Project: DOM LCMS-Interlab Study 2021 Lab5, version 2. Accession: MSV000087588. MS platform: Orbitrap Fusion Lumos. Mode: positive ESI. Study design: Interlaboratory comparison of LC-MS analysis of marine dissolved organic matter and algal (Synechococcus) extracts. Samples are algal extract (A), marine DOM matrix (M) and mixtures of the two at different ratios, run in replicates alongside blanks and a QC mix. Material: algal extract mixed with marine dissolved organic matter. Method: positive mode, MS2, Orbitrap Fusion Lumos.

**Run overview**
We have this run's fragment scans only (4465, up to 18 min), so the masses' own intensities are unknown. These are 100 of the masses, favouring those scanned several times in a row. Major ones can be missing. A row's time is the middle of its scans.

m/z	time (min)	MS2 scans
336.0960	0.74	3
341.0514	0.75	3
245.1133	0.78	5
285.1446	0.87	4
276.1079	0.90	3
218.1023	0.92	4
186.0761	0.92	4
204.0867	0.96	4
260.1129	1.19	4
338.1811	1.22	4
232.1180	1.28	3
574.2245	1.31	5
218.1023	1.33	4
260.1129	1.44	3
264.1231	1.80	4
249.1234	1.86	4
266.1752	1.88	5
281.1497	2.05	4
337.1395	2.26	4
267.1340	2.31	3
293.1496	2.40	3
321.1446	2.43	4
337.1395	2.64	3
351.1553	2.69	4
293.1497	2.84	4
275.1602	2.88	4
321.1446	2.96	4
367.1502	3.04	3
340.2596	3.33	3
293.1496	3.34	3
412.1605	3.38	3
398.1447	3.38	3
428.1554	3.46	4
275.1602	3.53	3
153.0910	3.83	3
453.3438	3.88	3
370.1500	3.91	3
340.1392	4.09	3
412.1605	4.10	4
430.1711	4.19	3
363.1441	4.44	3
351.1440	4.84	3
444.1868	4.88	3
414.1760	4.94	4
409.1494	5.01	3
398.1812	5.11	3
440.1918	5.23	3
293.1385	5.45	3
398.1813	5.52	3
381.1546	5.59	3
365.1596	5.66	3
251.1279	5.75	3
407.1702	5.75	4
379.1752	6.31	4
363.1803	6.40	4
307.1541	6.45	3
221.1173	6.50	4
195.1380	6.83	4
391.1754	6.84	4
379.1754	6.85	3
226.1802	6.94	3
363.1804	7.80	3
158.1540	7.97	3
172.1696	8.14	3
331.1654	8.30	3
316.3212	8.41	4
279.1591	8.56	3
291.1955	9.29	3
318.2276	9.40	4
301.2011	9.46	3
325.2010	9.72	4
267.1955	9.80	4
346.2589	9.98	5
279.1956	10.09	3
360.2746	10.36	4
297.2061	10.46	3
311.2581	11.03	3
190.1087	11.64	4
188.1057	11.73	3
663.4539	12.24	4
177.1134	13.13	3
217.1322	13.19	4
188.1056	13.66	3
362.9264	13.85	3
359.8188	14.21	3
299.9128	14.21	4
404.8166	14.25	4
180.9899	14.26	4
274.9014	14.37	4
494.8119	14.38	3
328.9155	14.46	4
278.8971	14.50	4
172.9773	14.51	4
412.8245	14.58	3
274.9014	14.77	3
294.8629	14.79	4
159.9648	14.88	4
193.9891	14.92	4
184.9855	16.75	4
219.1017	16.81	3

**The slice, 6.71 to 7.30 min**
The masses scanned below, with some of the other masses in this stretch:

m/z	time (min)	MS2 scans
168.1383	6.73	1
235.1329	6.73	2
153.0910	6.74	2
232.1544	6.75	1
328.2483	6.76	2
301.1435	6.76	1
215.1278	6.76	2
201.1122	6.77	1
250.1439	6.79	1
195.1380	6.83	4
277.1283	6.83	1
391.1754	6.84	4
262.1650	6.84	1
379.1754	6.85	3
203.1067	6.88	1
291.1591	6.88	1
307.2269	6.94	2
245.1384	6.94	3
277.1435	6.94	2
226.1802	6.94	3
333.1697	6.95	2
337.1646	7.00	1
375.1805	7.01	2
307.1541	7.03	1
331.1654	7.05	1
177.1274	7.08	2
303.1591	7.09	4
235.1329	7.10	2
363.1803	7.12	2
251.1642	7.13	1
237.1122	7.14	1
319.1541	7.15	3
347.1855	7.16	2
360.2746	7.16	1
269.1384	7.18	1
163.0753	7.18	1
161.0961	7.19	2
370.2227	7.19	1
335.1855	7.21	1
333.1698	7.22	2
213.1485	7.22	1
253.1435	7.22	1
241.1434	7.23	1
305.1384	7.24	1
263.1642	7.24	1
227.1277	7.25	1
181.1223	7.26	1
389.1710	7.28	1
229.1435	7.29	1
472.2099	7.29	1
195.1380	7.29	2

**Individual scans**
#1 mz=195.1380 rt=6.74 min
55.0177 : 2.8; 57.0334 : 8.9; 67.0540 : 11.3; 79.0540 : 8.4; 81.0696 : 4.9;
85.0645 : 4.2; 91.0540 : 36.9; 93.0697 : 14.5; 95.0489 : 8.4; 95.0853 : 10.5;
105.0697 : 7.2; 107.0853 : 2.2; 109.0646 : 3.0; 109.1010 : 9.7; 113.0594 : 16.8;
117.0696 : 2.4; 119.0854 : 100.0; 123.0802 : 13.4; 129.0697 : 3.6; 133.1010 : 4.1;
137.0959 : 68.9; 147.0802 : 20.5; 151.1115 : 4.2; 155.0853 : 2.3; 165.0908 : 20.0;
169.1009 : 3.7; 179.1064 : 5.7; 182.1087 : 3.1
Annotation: Composition C12H19O2+; not identified further.
Peak assignments: 179.1064: C11H15O2+ (CH4 lost); 165.0908: C10H13O2+ (C2H6 lost); 151.1115: C10H15O+ (C2H4O lost); 147.0802: C10H11O+; 137.0959: C9H13O+ (C3H6O lost); 133.1010: C10H13+ (C2H6O2 lost); 123.0802: C8H11O+ (C4H8O lost); 119.0854: C9H11+ (C3H8O2 lost); 113.0594: C6H9O2+ (C6H10 lost); 109.1010: C8H13+ (C4H6O2 lost); 105.0697: C8H9+ (C4H10O2 lost); 95.0853: C7H11+; 95.0489: C6H7O+; 93.0697: C7H9+; 91.0540: C7H7+; 85.0645: C5H9O+; 81.0696: C6H9+; 79.0540: C6H7+; 67.0540: C5H7+; 57.0334: C3H5O+

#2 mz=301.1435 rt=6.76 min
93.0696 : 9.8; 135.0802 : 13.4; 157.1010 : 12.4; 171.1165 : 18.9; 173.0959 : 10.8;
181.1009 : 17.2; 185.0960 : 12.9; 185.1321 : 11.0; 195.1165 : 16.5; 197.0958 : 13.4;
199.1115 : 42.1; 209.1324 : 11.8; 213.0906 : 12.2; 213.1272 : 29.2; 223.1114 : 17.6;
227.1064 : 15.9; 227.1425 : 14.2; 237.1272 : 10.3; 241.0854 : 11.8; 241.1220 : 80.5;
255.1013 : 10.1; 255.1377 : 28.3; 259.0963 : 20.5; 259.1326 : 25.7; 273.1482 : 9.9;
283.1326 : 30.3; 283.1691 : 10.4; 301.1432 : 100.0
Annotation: Composition C18H21O4+; not identified further.
Peak assignments: 301.1432: C18H21O4+ (precursor); 283.1326: C18H19O3+ (H2O lost); 273.1482: C17H21O3+ (CO lost); 259.1326: C16H19O3+ (C2H2O lost); 259.0963: C15H15O4+ (C3H6 lost); 255.1377: C17H19O2+ (CH2O2 lost); 255.1013: C16H15O3+ (C2H6O lost); 241.1220: C16H17O2+ (C2H4O2 lost); 241.0854: C15H13O3+ (C3H8O lost); 237.1272: C17H17O+ (CH2O2 + H2O lost); 227.1425: C16H19O+ (C2H2O3 lost); 227.1064: C15H15O2+ (C3H6O2 lost); 223.1114: C16H15O+ (C2H6O3 lost); 213.1272: C15H17O+ (C3H4O3 lost); 213.0906: C14H13O2+ (C4H8O2 lost); 209.1324: C16H17+ (C2H4O4 lost); 199.1115: C14H15O+; 197.0958: C14H13O+; 195.1165: C15H15+; 185.1321: C14H17+; 185.0960: C13H13O+; 181.1009: C14H13+; 173.0959: C12H13O+; 171.1165: C13H15+; 157.1010: C12H13+; 135.0802: C9H11O+; 93.0696: C7H9+

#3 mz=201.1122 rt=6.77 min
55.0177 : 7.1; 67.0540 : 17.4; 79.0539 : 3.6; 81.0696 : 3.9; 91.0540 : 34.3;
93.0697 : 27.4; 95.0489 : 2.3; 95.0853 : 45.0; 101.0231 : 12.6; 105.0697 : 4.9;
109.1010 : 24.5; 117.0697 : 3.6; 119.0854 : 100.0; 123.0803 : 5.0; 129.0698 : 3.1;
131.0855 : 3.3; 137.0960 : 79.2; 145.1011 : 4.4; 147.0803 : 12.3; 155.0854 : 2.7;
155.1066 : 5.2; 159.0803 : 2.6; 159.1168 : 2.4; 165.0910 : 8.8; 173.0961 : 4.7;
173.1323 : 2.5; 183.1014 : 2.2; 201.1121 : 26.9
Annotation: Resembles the [M+H]+ spectrum of Azelaic acid (O=C(O)CCCCCCCC(=O)O, m/z 189.1121); the precursor differs by +C. Likely C10H16O4, observed as [M+H]+. The formula is firmer than the structure.
Peak assignments: 201.1121: C10H17O4+ (precursor); 183.1014: C10H15O3+ (H2O lost); 165.0910: C10H13O2+ (2 H2O lost); 155.1066: C9H15O2+ (CH2O2 lost); 147.0803: C10H11O+ (3 H2O lost); 137.0960: C9H13O+ (CH2O2 + H2O lost); 129.0698: C10H9+; 123.0803: C8H11O+ (C2H6O3 lost); 119.0854: C9H11+; 117.0697: C9H9+; 109.1010: C8H13+ (C2H4O4 lost); 105.0697: C8H9+; 95.0853: C7H11+; 95.0489: C6H7O+; 93.0697: C7H9+; 91.0540: C7H7+; 81.0696: C6H9+; 79.0539: C6H7+; 67.0540: C5H7+; 55.0177: C3H3O+

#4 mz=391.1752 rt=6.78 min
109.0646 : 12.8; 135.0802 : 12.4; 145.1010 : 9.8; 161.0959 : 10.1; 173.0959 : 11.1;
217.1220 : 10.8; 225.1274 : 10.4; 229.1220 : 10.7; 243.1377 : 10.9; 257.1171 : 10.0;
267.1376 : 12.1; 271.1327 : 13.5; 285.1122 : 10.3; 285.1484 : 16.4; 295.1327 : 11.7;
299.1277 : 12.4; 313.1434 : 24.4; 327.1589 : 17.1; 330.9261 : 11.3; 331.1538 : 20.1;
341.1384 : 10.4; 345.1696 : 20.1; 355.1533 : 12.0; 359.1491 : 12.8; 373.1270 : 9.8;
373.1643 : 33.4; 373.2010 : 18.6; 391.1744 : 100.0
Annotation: Likely formula C21H26O7 ([M+H]+, ion C21H27O7+).
Peak assignments: 391.1744: C21H27O7+ (precursor); 373.1643: C21H25O6+ (H2O lost); 359.1491: C20H23O6+ (CH4O lost); 355.1533: C21H23O5+ (2 H2O lost); 345.1696: C20H25O5+ (CH2O2 lost); 341.1384: C20H21O5+; 331.1538: C19H23O5+ (C2H4O2 lost); 327.1589: C20H23O4+ (CH2O2 + H2O lost); 313.1434: C19H21O4+ (C2H6O3 lost); 299.1277: C18H19O4+ (C3H8O3 lost); 295.1327: C19H19O3+; 285.1484: C18H21O3+; 285.1122: C17H17O4+; 271.1327: C17H19O3+; 267.1376: C18H19O2+; 257.1171: C16H17O3+; 243.1377: C16H19O2+; 229.1220: C15H17O2+; 225.1274: C16H17O+; 217.1220: C14H17O2+; 173.0959: C12H13O+; 161.0959: C11H13O+; 145.1010: C11H13+; 135.0802: C9H11O+; 109.0646: C7H9O+

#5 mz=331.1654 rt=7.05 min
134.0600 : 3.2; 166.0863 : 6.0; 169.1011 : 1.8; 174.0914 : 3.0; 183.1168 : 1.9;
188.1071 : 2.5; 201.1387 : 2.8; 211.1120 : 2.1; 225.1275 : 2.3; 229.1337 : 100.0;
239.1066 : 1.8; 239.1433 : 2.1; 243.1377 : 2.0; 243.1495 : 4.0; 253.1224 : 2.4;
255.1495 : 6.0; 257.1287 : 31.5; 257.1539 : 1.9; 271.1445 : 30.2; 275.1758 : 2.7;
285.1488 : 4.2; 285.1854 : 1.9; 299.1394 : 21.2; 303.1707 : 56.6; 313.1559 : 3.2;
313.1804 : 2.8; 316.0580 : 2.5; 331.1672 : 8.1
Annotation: Likely formula C18H22N2O4 ([M+H]+, ion C18H23N2O4+).
Peak assignments: 331.1672: C18H23N2O4+ (precursor); 303.1707: C17H23N2O3+ (CO lost); 299.1394: C17H19N2O3+ (CH4O lost); 271.1445: C16H19N2O2+ (C2H4O2 lost); 257.1287: C15H17N2O2+ (C3H6O2 lost); 255.1495: C16H19N2O+ (C2H4O3 lost); 243.1495: C15H19N2O+ (C3H4O3 lost); 229.1337: C14H17N2O+; 166.0863: C9H12NO2+

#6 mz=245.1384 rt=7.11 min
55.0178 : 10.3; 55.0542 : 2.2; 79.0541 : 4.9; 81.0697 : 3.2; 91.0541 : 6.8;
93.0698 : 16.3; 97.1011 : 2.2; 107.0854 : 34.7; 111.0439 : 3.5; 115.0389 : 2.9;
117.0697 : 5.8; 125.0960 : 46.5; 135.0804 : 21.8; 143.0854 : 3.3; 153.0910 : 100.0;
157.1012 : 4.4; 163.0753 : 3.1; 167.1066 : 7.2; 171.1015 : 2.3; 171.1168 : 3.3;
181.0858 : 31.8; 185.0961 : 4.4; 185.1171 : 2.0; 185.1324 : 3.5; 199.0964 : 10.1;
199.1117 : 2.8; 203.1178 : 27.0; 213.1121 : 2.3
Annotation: [M+H]+ of C12H20O5; a weak lead is dimethyl 4-oxodecanedioate, COC(=O)CCCCCC(=O)CCC(=O)OC or something close to it.
Candidates for C12H20O5 [M+H]+, with the chance of each: dimethyl 4-oxodecanedioate, COC(=O)CCCCCC(=O)CCC(=O)OC (38%); dimethyl 5-oxodecanedioate, COC(=O)CCCCC(=O)CCCC(=O)OC (4%); dimethyl 2-(3-oxobutyl)hexanedioate, COC(=O)CCCC(CCC(C)=O)C(=O)OC (3%); none of these (55%)
Peak assignments: 199.0964: C10H15O4+ (C2H6O lost); 181.0858: C10H13O3+; 167.1066: C10H15O2+ (C2H6O3 lost); 153.0910: C9H13O2+ (C3H8O3 lost); 135.0804: C9H11O+; 125.0960: C8H13O+; 117.0697: C9H9+; 107.0854: C8H11+; 93.0698: C7H9+; 91.0541: C7H7+; 79.0541: C6H7+; 55.0178: C3H3O+

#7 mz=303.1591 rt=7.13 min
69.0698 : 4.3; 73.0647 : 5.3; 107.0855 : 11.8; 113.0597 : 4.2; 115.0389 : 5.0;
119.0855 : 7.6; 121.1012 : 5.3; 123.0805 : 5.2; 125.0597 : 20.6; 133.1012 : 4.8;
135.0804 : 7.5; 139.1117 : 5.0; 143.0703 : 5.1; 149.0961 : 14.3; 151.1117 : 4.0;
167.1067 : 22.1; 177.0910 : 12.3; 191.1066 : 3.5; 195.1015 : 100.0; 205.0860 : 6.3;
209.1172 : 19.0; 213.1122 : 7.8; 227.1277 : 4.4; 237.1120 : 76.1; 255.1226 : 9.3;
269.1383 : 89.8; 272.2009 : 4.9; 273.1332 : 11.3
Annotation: Composition C18H23O4+; not identified further. A better scan would help confirm this.
Peak assignments: 237.1120: C13H17O4+ (C5H6 lost); 227.1277: C12H19O4+ (C6H4 lost); 213.1122: C11H17O4+ (C7H6 lost); 209.1172: C12H17O3+ (C6H6O lost); 205.0860: C12H13O3+ (C6H10O lost); 195.1015: C11H15O3+; 177.0910: C11H13O2+; 167.1067: C10H15O2+; 151.1117: C10H15O+; 149.0961: C10H13O+; 143.0703: C7H11O3+; 139.1117: C9H15O+; 135.0804: C9H11O+; 133.1012: C10H13+; 125.0597: C7H9O2+; 123.0805: C8H11O+; 121.1012: C9H13+; 119.0855: C9H11+; 115.0389: C5H7O3+; 113.0597: C6H9O2+; 107.0855: C8H11+; 73.0647: C4H9O+; 69.0698: C5H9+

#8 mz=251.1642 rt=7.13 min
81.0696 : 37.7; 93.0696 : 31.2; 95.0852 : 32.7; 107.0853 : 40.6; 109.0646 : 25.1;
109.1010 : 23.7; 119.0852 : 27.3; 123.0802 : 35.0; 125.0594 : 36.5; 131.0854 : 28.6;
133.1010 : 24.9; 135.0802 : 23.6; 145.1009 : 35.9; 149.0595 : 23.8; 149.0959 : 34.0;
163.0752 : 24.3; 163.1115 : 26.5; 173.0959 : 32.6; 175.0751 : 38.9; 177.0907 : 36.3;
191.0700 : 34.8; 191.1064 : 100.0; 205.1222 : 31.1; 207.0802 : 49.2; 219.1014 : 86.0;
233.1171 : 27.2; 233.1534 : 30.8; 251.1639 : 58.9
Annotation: Likely formula C15H22O3 ([M+H]+, ion C15H23O3+).
Peak assignments: 251.1639: C15H23O3+ (precursor); 233.1534: C15H21O2+ (H2O lost); 205.1222: C13H17O2+ (C2H6O lost); 191.1064: C12H15O2+ (C3H8O lost); 177.0907: C11H13O2+ (C4H10O lost); 173.0959: C12H13O+; 163.1115: C11H15O+ (C4H8O2 lost); 163.0752: C10H11O2+ (C5H12O lost); 149.0959: C10H13O+; 149.0595: C9H9O2+; 145.1009: C11H13+; 135.0802: C9H11O+; 133.1010: C10H13+; 131.0854: C10H11+; 125.0594: C7H9O2+; 123.0802: C8H11O+; 119.0852: C9H11+; 109.1010: C8H13+; 109.0646: C7H9O+; 107.0853: C8H11+; 95.0852: C7H11+; 93.0696: C7H9+; 81.0696: C6H9+

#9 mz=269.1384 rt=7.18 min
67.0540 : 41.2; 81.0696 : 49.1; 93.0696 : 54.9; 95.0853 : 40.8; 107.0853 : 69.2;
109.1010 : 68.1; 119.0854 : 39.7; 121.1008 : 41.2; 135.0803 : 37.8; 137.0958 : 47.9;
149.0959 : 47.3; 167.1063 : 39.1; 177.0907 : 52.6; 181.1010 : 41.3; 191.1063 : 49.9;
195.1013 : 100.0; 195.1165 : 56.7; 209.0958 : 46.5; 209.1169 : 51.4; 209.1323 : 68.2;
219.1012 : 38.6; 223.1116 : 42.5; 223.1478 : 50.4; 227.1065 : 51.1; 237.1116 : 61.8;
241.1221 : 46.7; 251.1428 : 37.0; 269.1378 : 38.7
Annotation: Best ion formula, uncertain: C14H21O5+.
Candidates for C14H20O5 [M+H]+, with the chance of each: COC(=O)C1CC2(C)C(=O)C(C)C1CC2OC(C)=O (8%); COC(=O)CC12CCC(=O)OC1(C)CCC(C)C2=O (4%); COC(=O)CC1CCOC(=O)C12CC(C)(C)CC2=O (4%); none of these (84%)
Peak assignments: 269.1378: C14H21O5+ (precursor); 237.1116: C13H17O4+ (CH4O lost); 219.1012: C13H15O3+; 209.1169: C12H17O3+ (C2H4O2 lost); 195.1013: C11H15O3+ (C3H6O2 lost); 191.1063: C12H15O2+ (C2H6O3 lost); 177.0907: C11H13O2+ (C3H8O3 lost); 167.1063: C10H15O2+; 149.0959: C10H13O+; 137.0958: C9H13O+; 135.0803: C9H11O+; 121.1008: C9H13+; 119.0854: C9H11+; 109.1010: C8H13+; 107.0853: C8H11+; 95.0853: C7H11+; 93.0696: C7H9+; 81.0696: C6H9+; 67.0540: C5H7+

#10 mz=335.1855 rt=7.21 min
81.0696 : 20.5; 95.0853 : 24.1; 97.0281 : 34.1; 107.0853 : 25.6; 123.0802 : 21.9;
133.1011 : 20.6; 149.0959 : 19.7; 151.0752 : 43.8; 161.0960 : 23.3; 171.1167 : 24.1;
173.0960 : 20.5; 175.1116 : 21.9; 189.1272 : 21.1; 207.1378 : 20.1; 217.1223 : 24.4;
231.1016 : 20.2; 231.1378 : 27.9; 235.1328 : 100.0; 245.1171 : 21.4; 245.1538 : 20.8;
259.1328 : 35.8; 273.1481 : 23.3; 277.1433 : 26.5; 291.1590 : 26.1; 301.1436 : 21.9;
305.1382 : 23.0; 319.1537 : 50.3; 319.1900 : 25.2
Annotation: Composition C19H27O5+; not identified further.
Peak assignments: 319.1537: C18H23O5+ (CH4 lost); 305.1382: C17H21O5+ (C2H6 lost); 301.1436: C18H21O4+; 291.1590: C17H23O4+ (C2H4O lost); 277.1433: C16H21O4+ (C3H6O lost); 273.1481: C17H21O3+ (C2H6O2 lost); 259.1328: C16H19O3+ (C3H8O2 lost); 245.1538: C16H21O2+ (C3H6O3 lost); 245.1171: C15H17O3+ (C4H10O2 lost); 235.1328: C14H19O3+; 231.1378: C15H19O2+; 231.1016: C14H15O3+; 217.1223: C14H17O2+; 207.1378: C13H19O2+; 189.1272: C13H17O+; 175.1116: C12H15O+; 173.0960: C12H13O+; 171.1167: C13H15+; 161.0960: C11H13O+; 151.0752: C9H11O2+; 149.0959: C10H13O+; 133.1011: C10H13+; 123.0802: C8H11O+; 107.0853: C8H11+; 97.0281: C5H5O2+; 95.0853: C7H11+; 81.0696: C6H9+

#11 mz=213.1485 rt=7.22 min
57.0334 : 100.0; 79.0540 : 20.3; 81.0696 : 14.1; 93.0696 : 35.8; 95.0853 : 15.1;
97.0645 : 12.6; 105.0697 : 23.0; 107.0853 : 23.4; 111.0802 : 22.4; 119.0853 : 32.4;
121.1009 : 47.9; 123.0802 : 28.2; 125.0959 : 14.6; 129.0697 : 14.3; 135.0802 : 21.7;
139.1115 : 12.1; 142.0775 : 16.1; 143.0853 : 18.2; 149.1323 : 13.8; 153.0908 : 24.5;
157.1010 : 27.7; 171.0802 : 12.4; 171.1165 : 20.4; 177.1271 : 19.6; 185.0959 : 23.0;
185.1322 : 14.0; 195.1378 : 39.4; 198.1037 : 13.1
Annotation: Composition C12H21O3+; not identified further.
Peak assignments: 195.1378: C12H19O2+ (H2O lost); 177.1271: C12H17O+ (2 H2O lost); 153.0908: C9H13O2+ (C3H8O lost); 149.1323: C11H17+ (CH2O2 + H2O lost); 143.0853: C11H11+; 139.1115: C9H15O+ (C3H6O2 lost); 135.0802: C9H11O+; 129.0697: C10H9+; 125.0959: C8H13O+ (C4H8O2 lost); 123.0802: C8H11O+ (C4H10O2 lost); 121.1009: C9H13+ (C3H8O3 lost); 119.0853: C9H11+; 111.0802: C7H11O+; 107.0853: C8H11+; 105.0697: C8H9+; 97.0645: C6H9O+; 95.0853: C7H11+; 93.0696: C7H9+; 81.0696: C6H9+; 79.0540: C6H7+; 57.0334: C3H5O+

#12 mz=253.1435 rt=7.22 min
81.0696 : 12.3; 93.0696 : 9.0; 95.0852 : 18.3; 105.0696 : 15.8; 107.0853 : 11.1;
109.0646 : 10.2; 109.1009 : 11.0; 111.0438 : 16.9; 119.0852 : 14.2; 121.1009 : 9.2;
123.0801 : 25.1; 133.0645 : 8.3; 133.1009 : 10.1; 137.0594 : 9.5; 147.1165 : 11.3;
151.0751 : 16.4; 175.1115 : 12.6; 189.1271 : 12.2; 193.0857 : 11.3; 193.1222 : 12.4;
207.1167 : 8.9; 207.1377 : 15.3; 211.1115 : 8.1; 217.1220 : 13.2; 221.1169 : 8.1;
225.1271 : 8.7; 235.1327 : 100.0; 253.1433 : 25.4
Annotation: Composition C14H21O4+; not identified further.
Peak assignments: 253.1433: C14H21O4+ (precursor); 235.1327: C14H19O3+ (H2O lost); 221.1169: C13H17O3+ (CH4O lost); 217.1220: C14H17O2+ (2 H2O lost); 207.1377: C13H19O2+ (CH2O2 lost); 193.1222: C12H17O2+ (C2H4O2 lost); 193.0857: C11H13O3+ (C3H8O lost); 189.1271: C13H17O+ (CH2O2 + H2O lost); 175.1115: C12H15O+ (C2H6O3 lost); 151.0751: C9H11O2+; 147.1165: C11H15+; 137.0594: C8H9O2+; 133.1009: C10H13+; 133.0645: C9H9O+; 123.0801: C8H11O+; 121.1009: C9H13+; 119.0852: C9H11+; 111.0438: C6H7O2+; 109.1009: C8H13+; 109.0646: C7H9O+; 107.0853: C8H11+; 105.0696: C8H9+; 95.0852: C7H11+; 93.0696: C7H9+; 81.0696: C6H9+

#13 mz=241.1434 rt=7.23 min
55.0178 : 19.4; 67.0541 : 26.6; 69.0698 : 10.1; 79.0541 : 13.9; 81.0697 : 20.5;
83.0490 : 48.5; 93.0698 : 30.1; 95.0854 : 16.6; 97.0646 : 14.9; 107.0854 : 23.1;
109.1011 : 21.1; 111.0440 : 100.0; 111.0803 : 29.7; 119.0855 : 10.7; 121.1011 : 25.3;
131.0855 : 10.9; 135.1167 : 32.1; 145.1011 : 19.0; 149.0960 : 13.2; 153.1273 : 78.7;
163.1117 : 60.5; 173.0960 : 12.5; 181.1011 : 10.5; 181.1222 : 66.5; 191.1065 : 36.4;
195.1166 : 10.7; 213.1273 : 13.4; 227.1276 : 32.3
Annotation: Composition C13H21O4+; not identified further.
Candidates for C13H20O4 [M+H]+, with the chance of each: methyl 7-(3-hydroxy-5-oxocyclopenten-1-yl)heptanoate, COC(=O)CCCCCCC1=CC(O)CC1=O (9%); methyl 7-(2,5-dioxocyclopentyl)heptanoate, COC(=O)CCCCCCC1C(=O)CCC1=O (9%); methyl 7-(2-methyl-5-oxo-2H-furan-4-yl)heptanoate, COC(=O)CCCCCCC1=CC(C)OC1=O (4%); methyl 7-(4-hydroxy-5-oxocyclopenten-1-yl)heptanoate, COC(=O)CCCCCCC1=CCC(O)C1=O (4%); none of these (74%)
Peak assignments: 227.1276: C12H19O4+ (CH2 lost); 191.1065: C12H15O2+; 181.1222: C11H17O2+ (C2H4O2 lost); 173.0960: C12H13O+; 163.1117: C11H15O+ (C2H6O3 lost); 153.1273: C10H17O+ (C3H4O3 lost); 149.0960: C10H13O+ (C3H8O3 lost); 145.1011: C11H13+; 135.1167: C10H15+; 131.0855: C10H11+; 121.1011: C9H13+; 119.0855: C9H11+; 111.0803: C7H11O+; 111.0440: C6H7O2+; 109.1011: C8H13+; 107.0854: C8H11+; 97.0646: C6H9O+; 95.0854: C7H11+; 93.0698: C7H9+; 83.0490: C5H7O+; 81.0697: C6H9+; 79.0541: C6H7+; 69.0698: C5H9+; 67.0541: C5H7+; 55.0178: C3H3O+

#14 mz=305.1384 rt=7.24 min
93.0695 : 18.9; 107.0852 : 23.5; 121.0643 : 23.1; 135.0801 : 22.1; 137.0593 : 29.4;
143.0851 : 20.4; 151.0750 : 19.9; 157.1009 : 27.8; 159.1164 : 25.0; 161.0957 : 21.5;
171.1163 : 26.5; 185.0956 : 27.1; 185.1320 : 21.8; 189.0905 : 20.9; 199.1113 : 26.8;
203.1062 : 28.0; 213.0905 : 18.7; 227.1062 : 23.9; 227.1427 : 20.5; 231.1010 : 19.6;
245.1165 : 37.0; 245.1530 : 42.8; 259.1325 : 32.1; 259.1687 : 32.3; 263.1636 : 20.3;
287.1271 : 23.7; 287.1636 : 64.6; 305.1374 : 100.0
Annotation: Composition C17H21O5+; not identified further. A better scan would help confirm this.
Peak assignments: 305.1374: C17H21O5+ (precursor); 287.1271: C17H19O4+ (H2O lost); 259.1325: C16H19O3+ (CH2O2 lost); 245.1165: C15H17O3+ (C2H4O2 lost); 231.1010: C14H15O3+ (C3H6O2 lost); 227.1427: C16H19O+ (CH2O4 lost); 227.1062: C15H15O2+ (C2H6O3 lost); 213.0905: C14H13O2+ (C3H8O3 lost); 203.1062: C13H15O2+; 199.1113: C14H15O+; 189.0905: C12H13O2+; 185.1320: C14H17+; 185.0956: C13H13O+; 171.1163: C13H15+; 161.0957: C11H13O+; 159.1164: C12H15+; 157.1009: C12H13+; 151.0750: C9H11O2+; 143.0851: C11H11+; 137.0593: C8H9O2+; 135.0801: C9H11O+; 121.0643: C8H9O+; 107.0852: C8H11+; 93.0695: C7H9+

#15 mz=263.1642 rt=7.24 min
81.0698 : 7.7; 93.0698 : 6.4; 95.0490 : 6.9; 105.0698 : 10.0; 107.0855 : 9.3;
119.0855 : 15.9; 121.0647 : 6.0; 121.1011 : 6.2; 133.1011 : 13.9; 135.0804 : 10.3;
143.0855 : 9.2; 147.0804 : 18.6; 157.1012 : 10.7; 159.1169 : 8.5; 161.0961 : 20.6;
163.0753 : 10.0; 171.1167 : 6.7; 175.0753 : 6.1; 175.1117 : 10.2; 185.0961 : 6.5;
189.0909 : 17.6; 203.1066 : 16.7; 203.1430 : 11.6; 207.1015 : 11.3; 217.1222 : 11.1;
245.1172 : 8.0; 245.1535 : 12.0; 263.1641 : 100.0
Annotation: Composition C16H23O3+; not identified further.
Peak assignments: 263.1641: C16H23O3+ (precursor); 245.1535: C16H21O2+ (H2O lost); 217.1222: C14H17O2+ (C2H6O lost); 207.1015: C12H15O3+ (C4H8 lost); 203.1430: C14H19O+ (C2H4O2 lost); 203.1066: C13H15O2+ (C3H8O lost); 189.0909: C12H13O2+ (C4H10O lost); 185.0961: C13H13O+; 175.1117: C12H15O+ (C4H8O2 lost); 175.0753: C11H11O2+ (C5H12O lost); 171.1167: C13H15+ (C3H8O3 lost); 163.0753: C10H11O2+; 161.0961: C11H13O+; 159.1169: C12H15+; 157.1012: C12H13+; 147.0804: C10H11O+; 143.0855: C11H11+; 135.0804: C9H11O+; 133.1011: C10H13+; 121.1011: C9H13+; 121.0647: C8H9O+; 119.0855: C9H11+; 107.0855: C8H11+; 105.0698: C8H9+; 95.0490: C6H7O+; 93.0698: C7H9+; 81.0698: C6H9+

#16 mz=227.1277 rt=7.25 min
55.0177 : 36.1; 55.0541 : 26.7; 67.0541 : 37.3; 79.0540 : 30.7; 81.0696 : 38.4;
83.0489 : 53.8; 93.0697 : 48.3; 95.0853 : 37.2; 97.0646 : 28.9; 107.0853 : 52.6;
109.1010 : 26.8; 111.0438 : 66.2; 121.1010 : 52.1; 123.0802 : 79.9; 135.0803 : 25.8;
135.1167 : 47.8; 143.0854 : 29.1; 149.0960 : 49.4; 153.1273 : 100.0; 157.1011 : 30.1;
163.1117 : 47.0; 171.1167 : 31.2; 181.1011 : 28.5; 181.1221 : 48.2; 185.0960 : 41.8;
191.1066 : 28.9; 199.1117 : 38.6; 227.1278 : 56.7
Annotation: Likely formula C12H18O4 ([M+H]+, ion C12H19O4+).
Peak assignments: 227.1278: C12H19O4+ (precursor); 191.1066: C12H15O2+ (2 H2O lost); 181.1221: C11H17O2+ (CH2O2 lost); 163.1117: C11H15O+ (CH2O2 + H2O lost); 153.1273: C10H17O+ (C2H2O3 lost); 149.0960: C10H13O+ (C2H6O3 lost); 143.0854: C11H11+; 135.1167: C10H15+ (C2H4O4 lost); 135.0803: C9H11O+ (C3H8O3 lost); 123.0802: C8H11O+; 121.1010: C9H13+; 111.0438: C6H7O2+; 109.1010: C8H13+; 107.0853: C8H11+; 97.0646: C6H9O+; 95.0853: C7H11+; 93.0697: C7H9+; 83.0489: C5H7O+; 81.0696: C6H9+; 79.0540: C6H7+; 67.0541: C5H7+; 55.0541: C4H7+; 55.0177: C3H3O+

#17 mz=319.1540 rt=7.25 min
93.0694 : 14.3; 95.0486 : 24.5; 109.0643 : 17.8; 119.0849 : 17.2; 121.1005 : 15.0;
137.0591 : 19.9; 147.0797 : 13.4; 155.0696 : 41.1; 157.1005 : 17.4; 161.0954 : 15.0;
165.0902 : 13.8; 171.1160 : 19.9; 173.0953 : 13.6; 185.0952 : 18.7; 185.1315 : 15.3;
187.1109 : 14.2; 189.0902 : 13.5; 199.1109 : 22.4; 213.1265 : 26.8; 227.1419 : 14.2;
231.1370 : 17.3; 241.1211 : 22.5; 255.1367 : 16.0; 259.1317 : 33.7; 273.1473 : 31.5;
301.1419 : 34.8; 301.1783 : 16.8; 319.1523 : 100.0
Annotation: Composition C18H23O5+; not identified further.
Peak assignments: 319.1523: C18H23O5+ (precursor); 301.1419: C18H21O4+ (H2O lost); 273.1473: C17H21O3+ (CH2O2 lost); 259.1317: C16H19O3+ (C2H4O2 lost); 255.1367: C17H19O2+ (CH2O2 + H2O lost); 241.1211: C16H17O2+ (C2H6O3 lost); 231.1370: C15H19O2+ (C3H4O3 lost); 227.1419: C16H19O+ (C2H4O4 lost); 213.1265: C15H17O+; 199.1109: C14H15O+; 189.0902: C12H13O2+; 187.1109: C13H15O+; 185.1315: C14H17+; 185.0952: C13H13O+; 173.0953: C12H13O+; 171.1160: C13H15+; 165.0902: C10H13O2+; 161.0954: C11H13O+; 157.1005: C12H13+; 155.0696: C8H11O3+; 147.0797: C10H11O+; 137.0591: C8H9O2+; 121.1005: C9H13+; 119.0849: C9H11+; 109.0643: C7H9O+; 95.0486: C6H7O+; 93.0694: C7H9+

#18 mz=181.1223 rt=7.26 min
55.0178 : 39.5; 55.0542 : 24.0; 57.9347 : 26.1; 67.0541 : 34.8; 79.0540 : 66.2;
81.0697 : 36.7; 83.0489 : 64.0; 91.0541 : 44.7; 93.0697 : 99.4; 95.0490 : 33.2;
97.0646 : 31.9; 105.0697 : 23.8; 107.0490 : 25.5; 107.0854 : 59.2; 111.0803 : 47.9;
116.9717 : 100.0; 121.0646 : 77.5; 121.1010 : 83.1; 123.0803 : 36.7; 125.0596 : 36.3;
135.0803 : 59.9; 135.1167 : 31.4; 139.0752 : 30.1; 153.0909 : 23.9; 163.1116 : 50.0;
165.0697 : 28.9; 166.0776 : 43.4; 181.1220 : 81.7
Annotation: Composition C11H17O2+; not identified further.
Peak assignments: 181.1220: C11H17O2+ (precursor); 163.1116: C11H15O+ (H2O lost); 153.0909: C9H13O2+ (C2H4 lost); 139.0752: C8H11O2+ (C3H6 lost); 135.1167: C10H15+ (CH2O2 lost); 135.0803: C9H11O+ (C2H6O lost); 125.0596: C7H9O2+ (C4H8 lost); 123.0803: C8H11O+ (C3H6O lost); 121.1010: C9H13+ (C2H4O2 lost); 121.0646: C8H9O+ (C3H8O lost); 111.0803: C7H11O+ (C4H6O lost); 107.0854: C8H11+ (C3H6O2 lost); 107.0490: C7H7O+ (C4H10O lost); 105.0697: C8H9+ (C3H8O2 lost); 97.0646: C6H9O+ (C5H8O lost); 95.0490: C6H7O+ (C5H10O lost); 93.0697: C7H9+ (C4H8O2 lost); 91.0541: C7H7+ (C4H10O2 lost); 83.0489: C5H7O+ (C6H10O lost); 81.0697: C6H9+; 79.0540: C6H7+; 67.0541: C5H7+; 55.0542: C4H7+; 55.0178: C3H3O+

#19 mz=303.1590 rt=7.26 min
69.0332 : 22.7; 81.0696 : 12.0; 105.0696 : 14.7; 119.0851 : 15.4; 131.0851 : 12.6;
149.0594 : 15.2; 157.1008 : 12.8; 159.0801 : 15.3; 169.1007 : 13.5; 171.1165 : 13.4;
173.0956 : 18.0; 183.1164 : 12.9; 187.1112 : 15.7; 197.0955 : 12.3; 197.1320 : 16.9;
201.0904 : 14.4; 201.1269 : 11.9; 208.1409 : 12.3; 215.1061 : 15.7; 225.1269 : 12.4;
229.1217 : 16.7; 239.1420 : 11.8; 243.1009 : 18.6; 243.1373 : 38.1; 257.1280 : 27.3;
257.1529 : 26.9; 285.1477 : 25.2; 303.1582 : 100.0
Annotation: Composition C18H23O4+; not identified further.
Peak assignments: 303.1582: C18H23O4+ (precursor); 285.1477: C18H21O3+ (H2O lost); 257.1529: C17H21O2+ (CH2O2 lost); 243.1373: C16H19O2+ (C2H4O2 lost); 243.1009: C15H15O3+ (C3H8O lost); 239.1420: C17H19O+ (CH2O2 + H2O lost); 229.1217: C15H17O2+ (C3H6O2 lost); 225.1269: C16H17O+ (C2H6O3 lost); 215.1061: C14H15O2+ (C4H8O2 lost); 201.1269: C14H17O+; 201.0904: C13H13O2+; 197.1320: C15H17+; 197.0955: C14H13O+; 187.1112: C13H15O+; 183.1164: C14H15+; 173.0956: C12H13O+; 171.1165: C13H15+; 169.1007: C13H13+; 159.0801: C11H11O+; 157.1008: C12H13+; 149.0594: C9H9O2+; 131.0851: C10H11+; 119.0851: C9H11+; 105.0696: C8H9+; 81.0696: C6H9+; 69.0332: C4H5O+

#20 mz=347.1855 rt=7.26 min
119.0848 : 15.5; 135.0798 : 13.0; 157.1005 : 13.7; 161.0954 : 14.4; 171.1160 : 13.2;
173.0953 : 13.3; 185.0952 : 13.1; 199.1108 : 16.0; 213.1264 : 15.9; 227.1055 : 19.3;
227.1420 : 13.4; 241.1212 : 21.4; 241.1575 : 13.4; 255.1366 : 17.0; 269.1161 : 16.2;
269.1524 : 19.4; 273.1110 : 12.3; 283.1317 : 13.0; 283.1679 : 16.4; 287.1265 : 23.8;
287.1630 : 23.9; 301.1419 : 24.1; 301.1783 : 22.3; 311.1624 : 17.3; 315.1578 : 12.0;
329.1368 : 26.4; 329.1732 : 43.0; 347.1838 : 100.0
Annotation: Composition C20H27O5+; not identified further.
Peak assignments: 347.1838: C20H27O5+ (precursor); 329.1732: C20H25O4+ (H2O lost); 315.1578: C19H23O4+ (CH4O lost); 301.1783: C19H25O3+ (CH2O2 lost); 301.1419: C18H21O4+ (C2H6O lost); 287.1630: C18H23O3+ (C2H4O2 lost); 287.1265: C17H19O4+ (C3H8O lost); 283.1679: C19H23O2+ (CH2O2 + H2O lost); 283.1317: C18H19O3+; 273.1110: C16H17O4+ (C4H10O lost); 269.1524: C18H21O2+ (C2H6O3 lost); 269.1161: C17H17O3+; 255.1366: C17H19O2+ (C3H8O3 lost); 241.1575: C17H21O+; 241.1212: C16H17O2+; 227.1420: C16H19O+; 227.1055: C15H15O2+; 213.1264: C15H17O+; 199.1108: C14H15O+; 185.0952: C13H13O+; 173.0953: C12H13O+; 171.1160: C13H15+; 161.0954: C11H13O+; 157.1005: C12H13+; 135.0798: C9H11O+; 119.0848: C9H11+

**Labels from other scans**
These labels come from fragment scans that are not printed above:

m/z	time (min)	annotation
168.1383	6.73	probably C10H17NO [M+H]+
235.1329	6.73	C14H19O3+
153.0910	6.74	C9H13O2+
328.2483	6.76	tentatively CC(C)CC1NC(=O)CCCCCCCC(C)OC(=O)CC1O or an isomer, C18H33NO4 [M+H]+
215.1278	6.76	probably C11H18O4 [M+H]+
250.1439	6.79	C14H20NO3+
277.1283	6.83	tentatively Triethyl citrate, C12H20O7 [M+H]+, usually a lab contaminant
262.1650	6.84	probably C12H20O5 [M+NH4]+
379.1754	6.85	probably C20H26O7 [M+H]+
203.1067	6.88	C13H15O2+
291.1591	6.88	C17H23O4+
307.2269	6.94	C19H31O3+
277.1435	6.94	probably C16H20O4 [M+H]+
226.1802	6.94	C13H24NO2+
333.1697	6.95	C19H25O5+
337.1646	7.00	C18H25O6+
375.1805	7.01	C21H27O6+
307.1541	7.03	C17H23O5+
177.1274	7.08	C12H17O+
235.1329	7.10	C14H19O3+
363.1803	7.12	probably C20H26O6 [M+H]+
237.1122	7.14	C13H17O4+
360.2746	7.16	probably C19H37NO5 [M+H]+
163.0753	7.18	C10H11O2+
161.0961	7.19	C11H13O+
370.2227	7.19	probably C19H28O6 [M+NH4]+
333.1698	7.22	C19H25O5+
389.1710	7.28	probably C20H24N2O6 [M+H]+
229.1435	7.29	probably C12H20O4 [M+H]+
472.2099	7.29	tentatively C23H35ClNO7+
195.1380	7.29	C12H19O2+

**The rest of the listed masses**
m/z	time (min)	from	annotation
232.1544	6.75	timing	probably [M+NH4]+ of the molecule that gives 215.1278 (C11H18O4)
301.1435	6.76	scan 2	C18H21O4+
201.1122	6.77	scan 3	probably C10H16O4 [M+H]+
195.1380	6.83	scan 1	C12H19O2+
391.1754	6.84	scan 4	probably C21H26O7 [M+H]+
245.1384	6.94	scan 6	tentatively dimethyl 4-oxodecanedioate or an isomer, C12H20O5 [M+H]+
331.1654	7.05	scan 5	probably C18H22N2O4 [M+H]+
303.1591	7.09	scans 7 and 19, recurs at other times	probably C18H23O4+ (perhaps background, or a peak's tail)
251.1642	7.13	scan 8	probably C15H22O3 [M+H]+
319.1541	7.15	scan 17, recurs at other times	C18H23O5+ (perhaps background, or a peak's tail)
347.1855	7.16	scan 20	C20H27O5+
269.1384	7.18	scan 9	tentatively C14H21O5+
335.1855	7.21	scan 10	C19H27O5+
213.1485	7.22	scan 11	C12H21O3+
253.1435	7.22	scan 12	C14H21O4+
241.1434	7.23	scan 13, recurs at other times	C13H21O4+ (perhaps background, or a peak's tail)
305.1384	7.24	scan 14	probably C17H21O5+
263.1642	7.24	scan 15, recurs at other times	C16H23O3+ (perhaps background, or a peak's tail)
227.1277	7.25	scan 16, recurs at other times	probably C12H18O4 [M+H]+ (perhaps background, or a peak's tail)
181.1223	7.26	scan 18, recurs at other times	C11H17O2+ (perhaps background, or a peak's tail)

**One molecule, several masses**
- At 6.76 min, 2 masses probably come from one molecule, C11H18O4: 215.1278 [M+H]+ and 232.1544 [M+NH4]+.